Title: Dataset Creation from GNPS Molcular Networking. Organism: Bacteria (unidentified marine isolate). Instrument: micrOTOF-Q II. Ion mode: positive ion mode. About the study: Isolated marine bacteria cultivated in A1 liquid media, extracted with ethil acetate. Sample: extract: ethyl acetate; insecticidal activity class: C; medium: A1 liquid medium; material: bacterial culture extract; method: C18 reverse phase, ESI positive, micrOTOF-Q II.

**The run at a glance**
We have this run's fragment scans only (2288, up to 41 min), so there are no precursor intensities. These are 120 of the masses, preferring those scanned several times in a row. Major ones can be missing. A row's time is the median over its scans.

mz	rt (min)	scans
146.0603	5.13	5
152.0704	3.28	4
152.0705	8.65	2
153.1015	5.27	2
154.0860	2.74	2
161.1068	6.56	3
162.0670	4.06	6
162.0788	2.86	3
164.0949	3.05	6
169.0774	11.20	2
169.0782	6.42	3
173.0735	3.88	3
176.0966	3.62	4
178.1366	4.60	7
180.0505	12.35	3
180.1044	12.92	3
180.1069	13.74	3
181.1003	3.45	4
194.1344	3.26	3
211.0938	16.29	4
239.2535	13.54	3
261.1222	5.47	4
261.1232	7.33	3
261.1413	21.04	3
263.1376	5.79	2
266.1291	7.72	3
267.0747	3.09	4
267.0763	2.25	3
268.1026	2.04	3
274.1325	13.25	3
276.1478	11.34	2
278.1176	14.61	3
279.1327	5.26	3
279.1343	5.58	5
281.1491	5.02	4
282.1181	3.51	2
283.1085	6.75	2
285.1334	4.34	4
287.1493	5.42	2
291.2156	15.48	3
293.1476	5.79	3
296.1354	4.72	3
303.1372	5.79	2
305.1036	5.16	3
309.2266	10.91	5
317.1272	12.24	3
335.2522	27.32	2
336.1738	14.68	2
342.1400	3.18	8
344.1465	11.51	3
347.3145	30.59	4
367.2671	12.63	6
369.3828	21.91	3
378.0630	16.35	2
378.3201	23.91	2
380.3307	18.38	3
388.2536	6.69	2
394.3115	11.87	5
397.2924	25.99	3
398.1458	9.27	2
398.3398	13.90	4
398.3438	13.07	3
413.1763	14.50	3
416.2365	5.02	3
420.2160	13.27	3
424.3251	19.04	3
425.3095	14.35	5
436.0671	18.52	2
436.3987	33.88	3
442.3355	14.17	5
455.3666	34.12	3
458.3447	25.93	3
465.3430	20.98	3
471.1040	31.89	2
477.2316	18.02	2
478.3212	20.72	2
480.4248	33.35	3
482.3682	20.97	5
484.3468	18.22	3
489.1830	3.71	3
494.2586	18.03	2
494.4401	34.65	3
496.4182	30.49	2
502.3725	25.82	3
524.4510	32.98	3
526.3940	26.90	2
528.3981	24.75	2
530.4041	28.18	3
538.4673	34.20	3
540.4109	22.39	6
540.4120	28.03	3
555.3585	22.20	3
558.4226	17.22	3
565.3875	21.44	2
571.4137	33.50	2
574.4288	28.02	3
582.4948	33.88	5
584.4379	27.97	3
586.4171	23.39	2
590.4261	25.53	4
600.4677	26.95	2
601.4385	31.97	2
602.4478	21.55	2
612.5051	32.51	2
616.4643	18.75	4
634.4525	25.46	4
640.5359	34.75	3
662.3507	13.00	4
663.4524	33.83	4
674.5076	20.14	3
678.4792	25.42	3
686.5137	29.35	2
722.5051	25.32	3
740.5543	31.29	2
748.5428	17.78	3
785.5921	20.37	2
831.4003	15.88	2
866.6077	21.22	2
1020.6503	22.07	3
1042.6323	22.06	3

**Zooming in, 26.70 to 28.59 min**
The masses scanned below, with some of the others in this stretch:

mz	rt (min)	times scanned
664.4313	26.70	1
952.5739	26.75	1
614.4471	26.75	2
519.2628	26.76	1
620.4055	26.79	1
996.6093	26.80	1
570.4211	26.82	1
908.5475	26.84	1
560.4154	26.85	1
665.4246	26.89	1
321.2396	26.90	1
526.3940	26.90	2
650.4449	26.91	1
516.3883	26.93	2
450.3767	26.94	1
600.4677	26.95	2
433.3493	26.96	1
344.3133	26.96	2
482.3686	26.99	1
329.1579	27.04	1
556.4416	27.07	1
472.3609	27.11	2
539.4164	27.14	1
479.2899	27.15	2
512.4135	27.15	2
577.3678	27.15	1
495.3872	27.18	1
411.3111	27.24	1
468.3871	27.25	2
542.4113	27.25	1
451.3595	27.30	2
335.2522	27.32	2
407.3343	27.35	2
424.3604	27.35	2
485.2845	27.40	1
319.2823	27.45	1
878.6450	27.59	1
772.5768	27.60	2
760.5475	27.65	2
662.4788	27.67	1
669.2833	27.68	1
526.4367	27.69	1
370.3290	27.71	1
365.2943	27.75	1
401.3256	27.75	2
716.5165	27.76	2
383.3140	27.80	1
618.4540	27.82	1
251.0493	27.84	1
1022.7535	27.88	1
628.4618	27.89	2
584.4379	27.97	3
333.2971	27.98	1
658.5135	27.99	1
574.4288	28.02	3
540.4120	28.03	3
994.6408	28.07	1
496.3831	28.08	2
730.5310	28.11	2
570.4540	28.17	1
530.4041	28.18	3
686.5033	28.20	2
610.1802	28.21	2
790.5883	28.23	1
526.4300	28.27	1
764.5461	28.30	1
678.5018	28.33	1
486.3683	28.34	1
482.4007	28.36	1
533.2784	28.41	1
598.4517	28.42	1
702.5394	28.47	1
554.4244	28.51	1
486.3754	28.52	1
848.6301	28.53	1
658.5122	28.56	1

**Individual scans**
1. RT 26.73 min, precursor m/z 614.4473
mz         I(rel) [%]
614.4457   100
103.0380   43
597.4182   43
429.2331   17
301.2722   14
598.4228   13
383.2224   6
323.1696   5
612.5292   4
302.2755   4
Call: Ranked ion formulas (unconfirmed): C36H60N3O5+, score 0.13. Mass differences fit NH3 to 597.4182. Low-mass fragments fit 103.0380 C4H7O3+.

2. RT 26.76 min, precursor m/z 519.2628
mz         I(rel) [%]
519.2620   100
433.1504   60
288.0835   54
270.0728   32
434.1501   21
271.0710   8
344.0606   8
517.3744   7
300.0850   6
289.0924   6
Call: Likely formula C34H34N2O3 ([M+H]+, ion C34H35N2O3+).

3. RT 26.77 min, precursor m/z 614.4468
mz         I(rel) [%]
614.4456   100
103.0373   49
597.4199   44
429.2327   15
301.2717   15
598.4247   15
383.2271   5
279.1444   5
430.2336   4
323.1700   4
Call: Ranked ion formulas (unconfirmed): C36H60N3O5+, score 0.16. Mass differences fit NH3 to 597.4199. Low-mass fragments fit 103.0373 C4H7O3+.

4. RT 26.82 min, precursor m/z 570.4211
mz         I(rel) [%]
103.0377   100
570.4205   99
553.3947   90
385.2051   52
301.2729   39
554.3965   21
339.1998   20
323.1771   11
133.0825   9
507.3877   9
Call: Mass differences fit NH3 to 553.3947. Low-mass fragments fit 103.0377 C4H7O3+.

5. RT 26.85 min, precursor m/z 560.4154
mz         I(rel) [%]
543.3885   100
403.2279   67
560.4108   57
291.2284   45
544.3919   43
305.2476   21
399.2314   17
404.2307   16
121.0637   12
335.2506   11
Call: Likely formula C30H54O8 ([M+NH4]+, ion C30H58NO8+).
Fragment ions:
- 121.0637 = C8H9O+
- 291.2284 = C19H31O2+
- 305.2476 = C20H33O2+
- 403.2279 = C20H35O8+
- 543.3885 = C30H55O8+
- 560.4108 = C30H58NO8+ precursor

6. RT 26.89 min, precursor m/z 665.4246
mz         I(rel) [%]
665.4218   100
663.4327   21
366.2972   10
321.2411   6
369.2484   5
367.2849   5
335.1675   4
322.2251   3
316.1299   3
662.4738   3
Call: Tentative composition C32H66KO11+. Another ion of the same compound would help confirm this.

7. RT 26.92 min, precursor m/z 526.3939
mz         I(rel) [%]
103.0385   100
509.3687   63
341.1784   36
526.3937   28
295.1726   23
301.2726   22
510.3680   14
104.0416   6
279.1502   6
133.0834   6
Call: Ranked ion formulas (unconfirmed): C26H56NO9+, score 0.64. The first would be C26H52O9 as [M+NH4]+. Under C26H56NO9+: assigned ions: 509.3687 C26H53O9+, 341.1784 C14H29O9+, 301.2726 C18H37O3+, 295.1726 C13H27O7+, 133.0834 C6H13O3+, 103.0385 C4H7O3+. Mass differences fit NH3 to 509.3687.

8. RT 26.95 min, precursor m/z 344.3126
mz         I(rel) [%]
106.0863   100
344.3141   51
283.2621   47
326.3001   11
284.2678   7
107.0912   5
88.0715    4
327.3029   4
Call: Likely N,N-bis(2-hydroxyethyl)hexadecanamide, CCCCCCCCCCCCCCCC(=O)N(CCO)CCO or a close isomer (C20H41NO3, [M+H]+). Likely class: Fatty Acyls.
Fragment ions:
- 106.0863 = C4H12NO2+
- 283.2621 = C18H35O2+
- 326.3001 = C20H40NO2+
- 344.3141 = C20H42NO3+ precursor

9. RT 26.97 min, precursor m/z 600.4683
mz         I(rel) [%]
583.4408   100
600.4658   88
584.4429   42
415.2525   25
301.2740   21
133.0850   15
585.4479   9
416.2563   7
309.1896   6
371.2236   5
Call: Likely Polidocanol, CCCCCCCCCCCCOCCOCCOCCOCCOCCOCCOCCOCCOCCO or a close isomer (C30H62O10, [M+NH4]+). Likely class: Organooxygen compounds.
Fragment ions:
- 133.0850 = C6H13O3+
- 301.2740 = C18H37O3+
- 309.1896 = C14H29O7+
- 371.2236 = C16H35O9+
- 415.2525 = C18H39O10+
- 583.4408 = C30H63O10+
- 600.4658 = C30H66NO10+ precursor

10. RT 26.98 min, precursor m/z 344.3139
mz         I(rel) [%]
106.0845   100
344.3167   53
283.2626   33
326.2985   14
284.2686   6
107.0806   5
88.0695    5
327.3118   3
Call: Likely N,N-bis(2-hydroxyethyl)hexadecanamide, CCCCCCCCCCCCCCCC(=O)N(CCO)CCO or a close isomer (C20H41NO3, [M+H]+). Likely class: Fatty Acyls.
Fragment ions:
- 106.0845 = C4H12NO2+
- 283.2626 = C18H35O2+
- 344.3167 = C20H42NO3+ precursor

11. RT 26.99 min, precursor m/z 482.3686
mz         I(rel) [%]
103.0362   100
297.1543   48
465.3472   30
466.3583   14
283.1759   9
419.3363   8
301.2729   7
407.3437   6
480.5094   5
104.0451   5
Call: Tentative composition C24H52NO8+. This spectrum alone may not be enough to confirm it. Some main peaks are unassigned, so the spectrum may be mixed.

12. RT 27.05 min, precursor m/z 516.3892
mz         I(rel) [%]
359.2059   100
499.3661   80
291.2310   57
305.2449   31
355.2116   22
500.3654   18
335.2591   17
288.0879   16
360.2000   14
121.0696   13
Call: Likely formula C28H50O7 ([M+NH4]+, ion C28H54NO7+).
Fragment ions:
- 359.2059 = C18H31O7+
- 360.2000 = C17H30NO7+
- 499.3661 = C28H51O7+
Candidates for C28H50O7 [M+NH4]+, with the chance of each:
- CCCCCCCCCCc1ccc(OCCOCCOCCOCCOCCOCCO)cc1: 0.18
- none of these: 0.82

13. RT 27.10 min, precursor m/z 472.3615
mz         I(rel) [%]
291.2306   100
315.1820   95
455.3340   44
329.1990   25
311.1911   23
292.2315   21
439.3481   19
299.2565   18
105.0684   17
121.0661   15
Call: Likely formula C26H46O6 ([M+NH4]+, ion C26H50NO6+).

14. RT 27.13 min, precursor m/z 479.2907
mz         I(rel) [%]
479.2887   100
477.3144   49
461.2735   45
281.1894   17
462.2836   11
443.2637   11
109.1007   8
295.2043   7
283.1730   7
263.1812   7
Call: Mass differences fit 2 H2O to 443.2637.

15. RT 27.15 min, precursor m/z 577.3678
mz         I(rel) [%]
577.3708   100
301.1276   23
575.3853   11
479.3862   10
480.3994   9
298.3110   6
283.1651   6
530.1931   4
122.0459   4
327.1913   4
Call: Mass differences fit H3PO4 to 479.3862.

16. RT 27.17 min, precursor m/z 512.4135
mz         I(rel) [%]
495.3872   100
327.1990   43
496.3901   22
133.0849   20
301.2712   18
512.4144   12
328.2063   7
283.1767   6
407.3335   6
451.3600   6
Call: Tentatively Dodecylheptaglycol, CCCCCCCCCCCCOCCOCCOCCOCCOCCOCCOCCO or a related isomer (C26H54O8, [M+NH4]+).
Fragment ions:
- 133.0849 = C6H13O3+
- 283.1767 = C12H27O7+
- 327.1990 = C14H31O8+
- 407.3335 = C22H47O6+
- 451.3600 = C24H51O7+
- 495.3872 = C26H55O8+
- 512.4144 = C26H58NO8+ precursor

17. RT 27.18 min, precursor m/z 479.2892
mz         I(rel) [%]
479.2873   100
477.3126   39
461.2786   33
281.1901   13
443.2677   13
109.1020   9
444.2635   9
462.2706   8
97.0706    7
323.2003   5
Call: Mass differences fit H2O to 461.2786, 2 H2O to 443.2677. Low-mass fragments fit 109.1020 C8H13+.

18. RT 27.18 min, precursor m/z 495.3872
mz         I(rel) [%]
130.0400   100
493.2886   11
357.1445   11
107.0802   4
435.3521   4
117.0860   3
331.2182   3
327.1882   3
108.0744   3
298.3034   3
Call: Elutes with scan 16, and together they fit one molecule, C26H54O8, as [M+NH4]+ there and [M+H]+ here. The ion is then C26H55O8+.

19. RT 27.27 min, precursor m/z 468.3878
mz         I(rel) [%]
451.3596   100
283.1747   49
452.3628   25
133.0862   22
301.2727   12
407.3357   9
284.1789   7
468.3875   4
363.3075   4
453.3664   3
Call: Tentatively Hexaethylene glycol monododecyl ether, CCCCCCCCCCCCOCCOCCOCCOCCOCCOCCO or a related isomer (C24H50O7, [M+NH4]+).
Fragment ions:
- 283.1747 = C12H27O7+
- 363.3075 = C20H43O5+
- 407.3357 = C22H47O6+
- 451.3596 = C24H51O7+
- 468.3875 = C24H54NO7+ precursor

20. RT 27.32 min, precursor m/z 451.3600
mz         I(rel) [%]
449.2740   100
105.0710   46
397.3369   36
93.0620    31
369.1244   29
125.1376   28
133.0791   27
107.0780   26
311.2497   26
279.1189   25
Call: Appears at about the same time as scan 19, and the two masses fit one molecule, C24H50O7, as [M+NH4]+ there and [M+H]+ here. So this ion is probably C24H51O7+.

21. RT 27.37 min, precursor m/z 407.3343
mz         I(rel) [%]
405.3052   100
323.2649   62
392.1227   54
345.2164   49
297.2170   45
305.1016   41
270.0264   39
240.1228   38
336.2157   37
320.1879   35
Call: Tentative composition C22H47O6+. Another ion of the same compound would help confirm this. Some main peaks are unassigned, so the spectrum may be mixed.

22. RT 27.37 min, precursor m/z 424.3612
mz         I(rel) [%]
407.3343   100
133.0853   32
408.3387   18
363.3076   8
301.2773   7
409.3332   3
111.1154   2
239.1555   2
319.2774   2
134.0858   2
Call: Tentatively Laureth-5, CCCCCCCCCCCCOCCOCCOCCOCCOCCO or a related isomer (C22H46O6, [M+NH4]+). Likely class: Organooxygen compounds.
Fragment ions:
- 363.3076 = C20H43O5+
- 407.3343 = C22H47O6+

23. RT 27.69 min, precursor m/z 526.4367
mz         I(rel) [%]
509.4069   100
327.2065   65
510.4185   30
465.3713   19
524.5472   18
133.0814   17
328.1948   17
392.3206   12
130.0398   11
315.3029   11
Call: Tentative composition C27H60NO8+. A better scan would help confirm this.

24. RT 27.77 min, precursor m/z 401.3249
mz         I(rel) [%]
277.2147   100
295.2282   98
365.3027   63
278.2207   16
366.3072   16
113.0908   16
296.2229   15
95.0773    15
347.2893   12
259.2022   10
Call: Mass differences fit 2 H2O to 365.3027, 3 H2O to 347.2893.

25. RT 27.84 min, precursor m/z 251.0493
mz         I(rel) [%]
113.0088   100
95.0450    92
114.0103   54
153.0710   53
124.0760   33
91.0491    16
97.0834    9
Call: Ranked ion formulas (unconfirmed): C11H11N2O3S+, score 0.69. The first would be C11H10N2O3S as [M+H]+.

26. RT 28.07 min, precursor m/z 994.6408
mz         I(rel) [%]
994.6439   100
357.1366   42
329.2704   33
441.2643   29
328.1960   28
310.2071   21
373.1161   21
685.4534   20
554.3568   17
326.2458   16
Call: Likely formula C50H87N7O13 ([M+H]+, ion C50H88N7O13+). Likely class: Peptidomimetics. A better scan would help confirm this.
Fragment ions:
- 310.2071 = C11H28N5O5+
- 994.6439 = C50H88N7O13+ precursor

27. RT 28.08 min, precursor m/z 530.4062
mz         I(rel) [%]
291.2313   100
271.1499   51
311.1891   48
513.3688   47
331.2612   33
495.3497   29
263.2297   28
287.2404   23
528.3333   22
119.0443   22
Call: Tentative composition C29H56NO7+. A better scan would help confirm this.

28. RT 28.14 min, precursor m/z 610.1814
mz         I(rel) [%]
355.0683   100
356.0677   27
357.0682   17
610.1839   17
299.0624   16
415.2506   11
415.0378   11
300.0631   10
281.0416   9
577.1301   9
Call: Likely siloxane background ion. A better scan would help confirm this.

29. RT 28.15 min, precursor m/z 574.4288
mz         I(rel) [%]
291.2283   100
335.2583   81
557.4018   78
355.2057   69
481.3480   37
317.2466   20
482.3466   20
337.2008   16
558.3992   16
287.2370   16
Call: Tentative composition C31H60NO8+.
Fragment ions:
- 287.2370 = C20H31O+
- 291.2283 = C19H31O2+
- 481.3480 = C28H49O6+
- 557.4018 = C31H57O8+
- 558.3992 = C30H56NO8+

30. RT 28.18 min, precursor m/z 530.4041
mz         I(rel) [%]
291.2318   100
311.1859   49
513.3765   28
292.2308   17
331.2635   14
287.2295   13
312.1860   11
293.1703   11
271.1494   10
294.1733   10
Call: Tentative composition C29H56NO7+.

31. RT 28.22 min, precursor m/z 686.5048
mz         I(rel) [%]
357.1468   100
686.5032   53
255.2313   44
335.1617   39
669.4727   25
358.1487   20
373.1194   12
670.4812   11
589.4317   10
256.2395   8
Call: Ranked ion formulas (unconfirmed): C38H73NO7P+, score 0.42. Mass differences fit NH3 to 669.4727.

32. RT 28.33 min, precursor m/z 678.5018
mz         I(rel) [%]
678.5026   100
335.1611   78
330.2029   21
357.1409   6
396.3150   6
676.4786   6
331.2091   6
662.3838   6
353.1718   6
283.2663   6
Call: Tentative composition C36H73NO8P+. A better scan would help confirm this.

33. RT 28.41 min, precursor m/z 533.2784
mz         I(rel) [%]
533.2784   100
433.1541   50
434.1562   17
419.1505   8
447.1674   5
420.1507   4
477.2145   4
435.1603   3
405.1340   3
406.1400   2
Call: 2-Anilino-3-methyl-6-(dibutylamino)fluoran, C35H36N2O3, [M+H]+, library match (level 2). SMILES CCCCN(CCCC)c1ccc2c(c1)Oc1cc(C)c(Nc3ccccc3)cc1C21OC(=O)c2ccccc21.
Fragment ions:
- 433.1541 = C28H21N2O3+
- 447.1674 = C29H23N2O3+
- 477.2145 = C31H29N2O3+
- 533.2784 = C35H37N2O3+ precursor

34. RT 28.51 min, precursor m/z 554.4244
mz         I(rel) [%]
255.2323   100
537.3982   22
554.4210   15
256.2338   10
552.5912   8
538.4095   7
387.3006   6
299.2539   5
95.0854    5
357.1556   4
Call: Tentatively CCCCCCCCCCCCCC(=O)OCCOCCOCCOCCOCCOCCOCCO or a related isomer (C28H56O9, [M+NH4]+). A better scan would help confirm this.
Fragment ions:
- 95.0854 = C7H11+
- 255.2323 = C16H31O2+
- 299.2539 = C18H35O3+
- 537.3982 = C28H57O9+
- 554.4210 = C28H60NO9+ precursor

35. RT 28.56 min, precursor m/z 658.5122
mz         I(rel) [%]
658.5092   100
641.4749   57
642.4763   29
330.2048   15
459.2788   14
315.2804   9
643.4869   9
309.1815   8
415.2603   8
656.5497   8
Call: Tentative composition C33H72NO11+. This spectrum alone may not be enough to confirm it.
Fragment ions:
- 309.1815 = C21H25O2+
- 330.2048 = C20H28NO3+
- 459.2788 = C20H43O11+
- 641.4749 = C33H69O11+
- 642.4763 = C32H68NO11+
- 658.5092 = C33H72NO11+ precursor

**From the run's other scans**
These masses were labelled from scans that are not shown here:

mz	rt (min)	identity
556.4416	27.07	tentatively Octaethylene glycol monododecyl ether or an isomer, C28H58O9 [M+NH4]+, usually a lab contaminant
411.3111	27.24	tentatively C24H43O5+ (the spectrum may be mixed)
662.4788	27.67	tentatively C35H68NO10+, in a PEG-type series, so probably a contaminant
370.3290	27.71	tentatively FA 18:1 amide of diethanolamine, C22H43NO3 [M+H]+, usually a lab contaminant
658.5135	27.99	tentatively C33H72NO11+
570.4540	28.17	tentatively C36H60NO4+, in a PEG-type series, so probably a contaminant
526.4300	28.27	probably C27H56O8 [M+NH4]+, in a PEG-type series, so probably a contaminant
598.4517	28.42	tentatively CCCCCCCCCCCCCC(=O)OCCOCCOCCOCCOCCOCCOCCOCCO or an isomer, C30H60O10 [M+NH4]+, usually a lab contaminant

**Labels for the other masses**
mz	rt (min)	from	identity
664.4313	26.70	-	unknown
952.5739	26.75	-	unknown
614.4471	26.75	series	likely an ethoxylated polymer, one of a series with steps of C2H4O
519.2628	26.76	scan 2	probably C34H34N2O3 [M+H]+
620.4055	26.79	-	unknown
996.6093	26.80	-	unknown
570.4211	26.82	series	likely an ethoxylated polymer, one of a series with steps of C2H4O
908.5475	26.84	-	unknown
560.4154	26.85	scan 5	probably C30H54O8 [M+NH4]+
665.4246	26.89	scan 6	tentatively C32H66KO11+
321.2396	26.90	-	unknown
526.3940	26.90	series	likely an ethoxylated polymer, one of a series with steps of C2H4O
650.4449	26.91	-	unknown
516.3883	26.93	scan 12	probably C28H50O7 [M+NH4]+
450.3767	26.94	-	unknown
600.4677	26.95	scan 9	likely Polidocanol or an isomer, C30H62O10 [M+NH4]+, usually a lab contaminant
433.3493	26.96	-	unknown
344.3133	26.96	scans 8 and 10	likely N,N-bis(2-hydroxyethyl)hexadecanamide or an isomer, C20H41NO3 [M+H]+, usually a lab contaminant
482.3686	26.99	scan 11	tentatively C24H52NO8+ (the spectrum may be mixed), in a PEG-type series, so probably a contaminant
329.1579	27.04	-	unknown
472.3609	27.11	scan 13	probably C26H46O6 [M+NH4]+
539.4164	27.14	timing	probably [M+H]+ of the molecule that gives 556.4416 (tentatively Octaethylene glycol monododecyl ether or an isomer), usually a lab contaminant
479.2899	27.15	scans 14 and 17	unknown
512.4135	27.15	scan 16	tentatively Dodecylheptaglycol or an isomer, C26H54O8 [M+NH4]+, usually a lab contaminant
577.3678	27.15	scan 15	unknown
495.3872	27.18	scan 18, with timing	probably [M+H]+ of the molecule that gives 512.4135 (tentatively Dodecylheptaglycol or an isomer), usually a lab contaminant
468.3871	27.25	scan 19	tentatively Hexaethylene glycol monododecyl ether or an isomer, C24H50O7 [M+NH4]+, usually a lab contaminant
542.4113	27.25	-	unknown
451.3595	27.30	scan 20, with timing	probably [M+H]+ of the molecule that gives 468.3871 (tentatively Hexaethylene glycol monododecyl ether or an isomer), usually a lab contaminant
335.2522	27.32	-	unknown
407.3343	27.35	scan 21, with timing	probably [M+H]+ of the molecule that gives 424.3604 (tentatively Laureth-5 or an isomer), usually a lab contaminant
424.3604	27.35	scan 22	tentatively Laureth-5 or an isomer, C22H46O6 [M+NH4]+, usually a lab contaminant
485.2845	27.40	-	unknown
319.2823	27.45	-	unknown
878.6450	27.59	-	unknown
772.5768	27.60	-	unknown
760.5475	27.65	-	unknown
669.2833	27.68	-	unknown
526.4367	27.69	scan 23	tentatively C27H60NO8+
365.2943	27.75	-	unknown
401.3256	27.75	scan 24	unknown
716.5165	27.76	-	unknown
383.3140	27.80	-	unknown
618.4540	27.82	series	likely an ethoxylated polymer, one of a series with steps of C2H4O
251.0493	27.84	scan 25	unknown
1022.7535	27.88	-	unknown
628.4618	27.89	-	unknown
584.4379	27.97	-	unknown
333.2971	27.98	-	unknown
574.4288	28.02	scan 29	tentatively C31H60NO8+, in a PEG-type series, so probably a contaminant
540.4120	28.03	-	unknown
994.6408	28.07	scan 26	probably C50H87N7O13 [M+H]+
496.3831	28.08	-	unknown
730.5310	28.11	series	likely an ethoxylated polymer, one of a series with steps of C2H4O
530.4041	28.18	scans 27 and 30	tentatively C29H56NO7+, in a PEG-type series, so probably a contaminant
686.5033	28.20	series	likely an ethoxylated polymer, one of a series with steps of C2H4O
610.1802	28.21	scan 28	probably a siloxane background ion
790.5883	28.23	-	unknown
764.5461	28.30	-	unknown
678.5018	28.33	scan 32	tentatively C36H73NO8P+
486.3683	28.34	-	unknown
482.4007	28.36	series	likely an ethoxylated polymer, one of a series with steps of C2H4O
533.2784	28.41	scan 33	putatively 2-Anilino-3-methyl-6-(dibutylamino)fluoran, C35H36N2O3 [M+H]+, usually a lab contaminant
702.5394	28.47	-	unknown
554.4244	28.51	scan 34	tentatively CCCCCCCCCCCCCC(=O)OCCOCCOCCOCCOCCOCCOCCO or an isomer, C28H56O9 [M+NH4]+, usually a lab contaminant
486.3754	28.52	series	likely an ethoxylated polymer, one of a series with steps of C2H4O
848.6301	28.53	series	likely an ethoxylated polymer, one of a series with steps of C2H4O
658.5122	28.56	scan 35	tentatively C33H72NO11+

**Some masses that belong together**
- At 27.07 min, 2 masses probably come from one molecule, tentatively Octaethylene glycol monododecyl ether or an isomer (C28H58O9), usually a lab contaminant: 556.4416 [M+NH4]+ and 539.4164 [M+H]+.
- At 27.15 min, 2 masses probably come from one molecule, tentatively Dodecylheptaglycol or an isomer (C26H54O8), usually a lab contaminant: 512.4135 [M+NH4]+ and 495.3872 [M+H]+.
- At 27.25 min, 2 masses probably come from one molecule, tentatively Hexaethylene glycol monododecyl ether or an isomer (C24H50O7), usually a lab contaminant: 468.3871 [M+NH4]+ and 451.3595 [M+H]+.
- At 27.35 min, 2 masses probably come from one molecule, tentatively Laureth-5 or an isomer (C22H46O6), usually a lab contaminant: 424.3604 [M+NH4]+ and 407.3343 [M+H]+.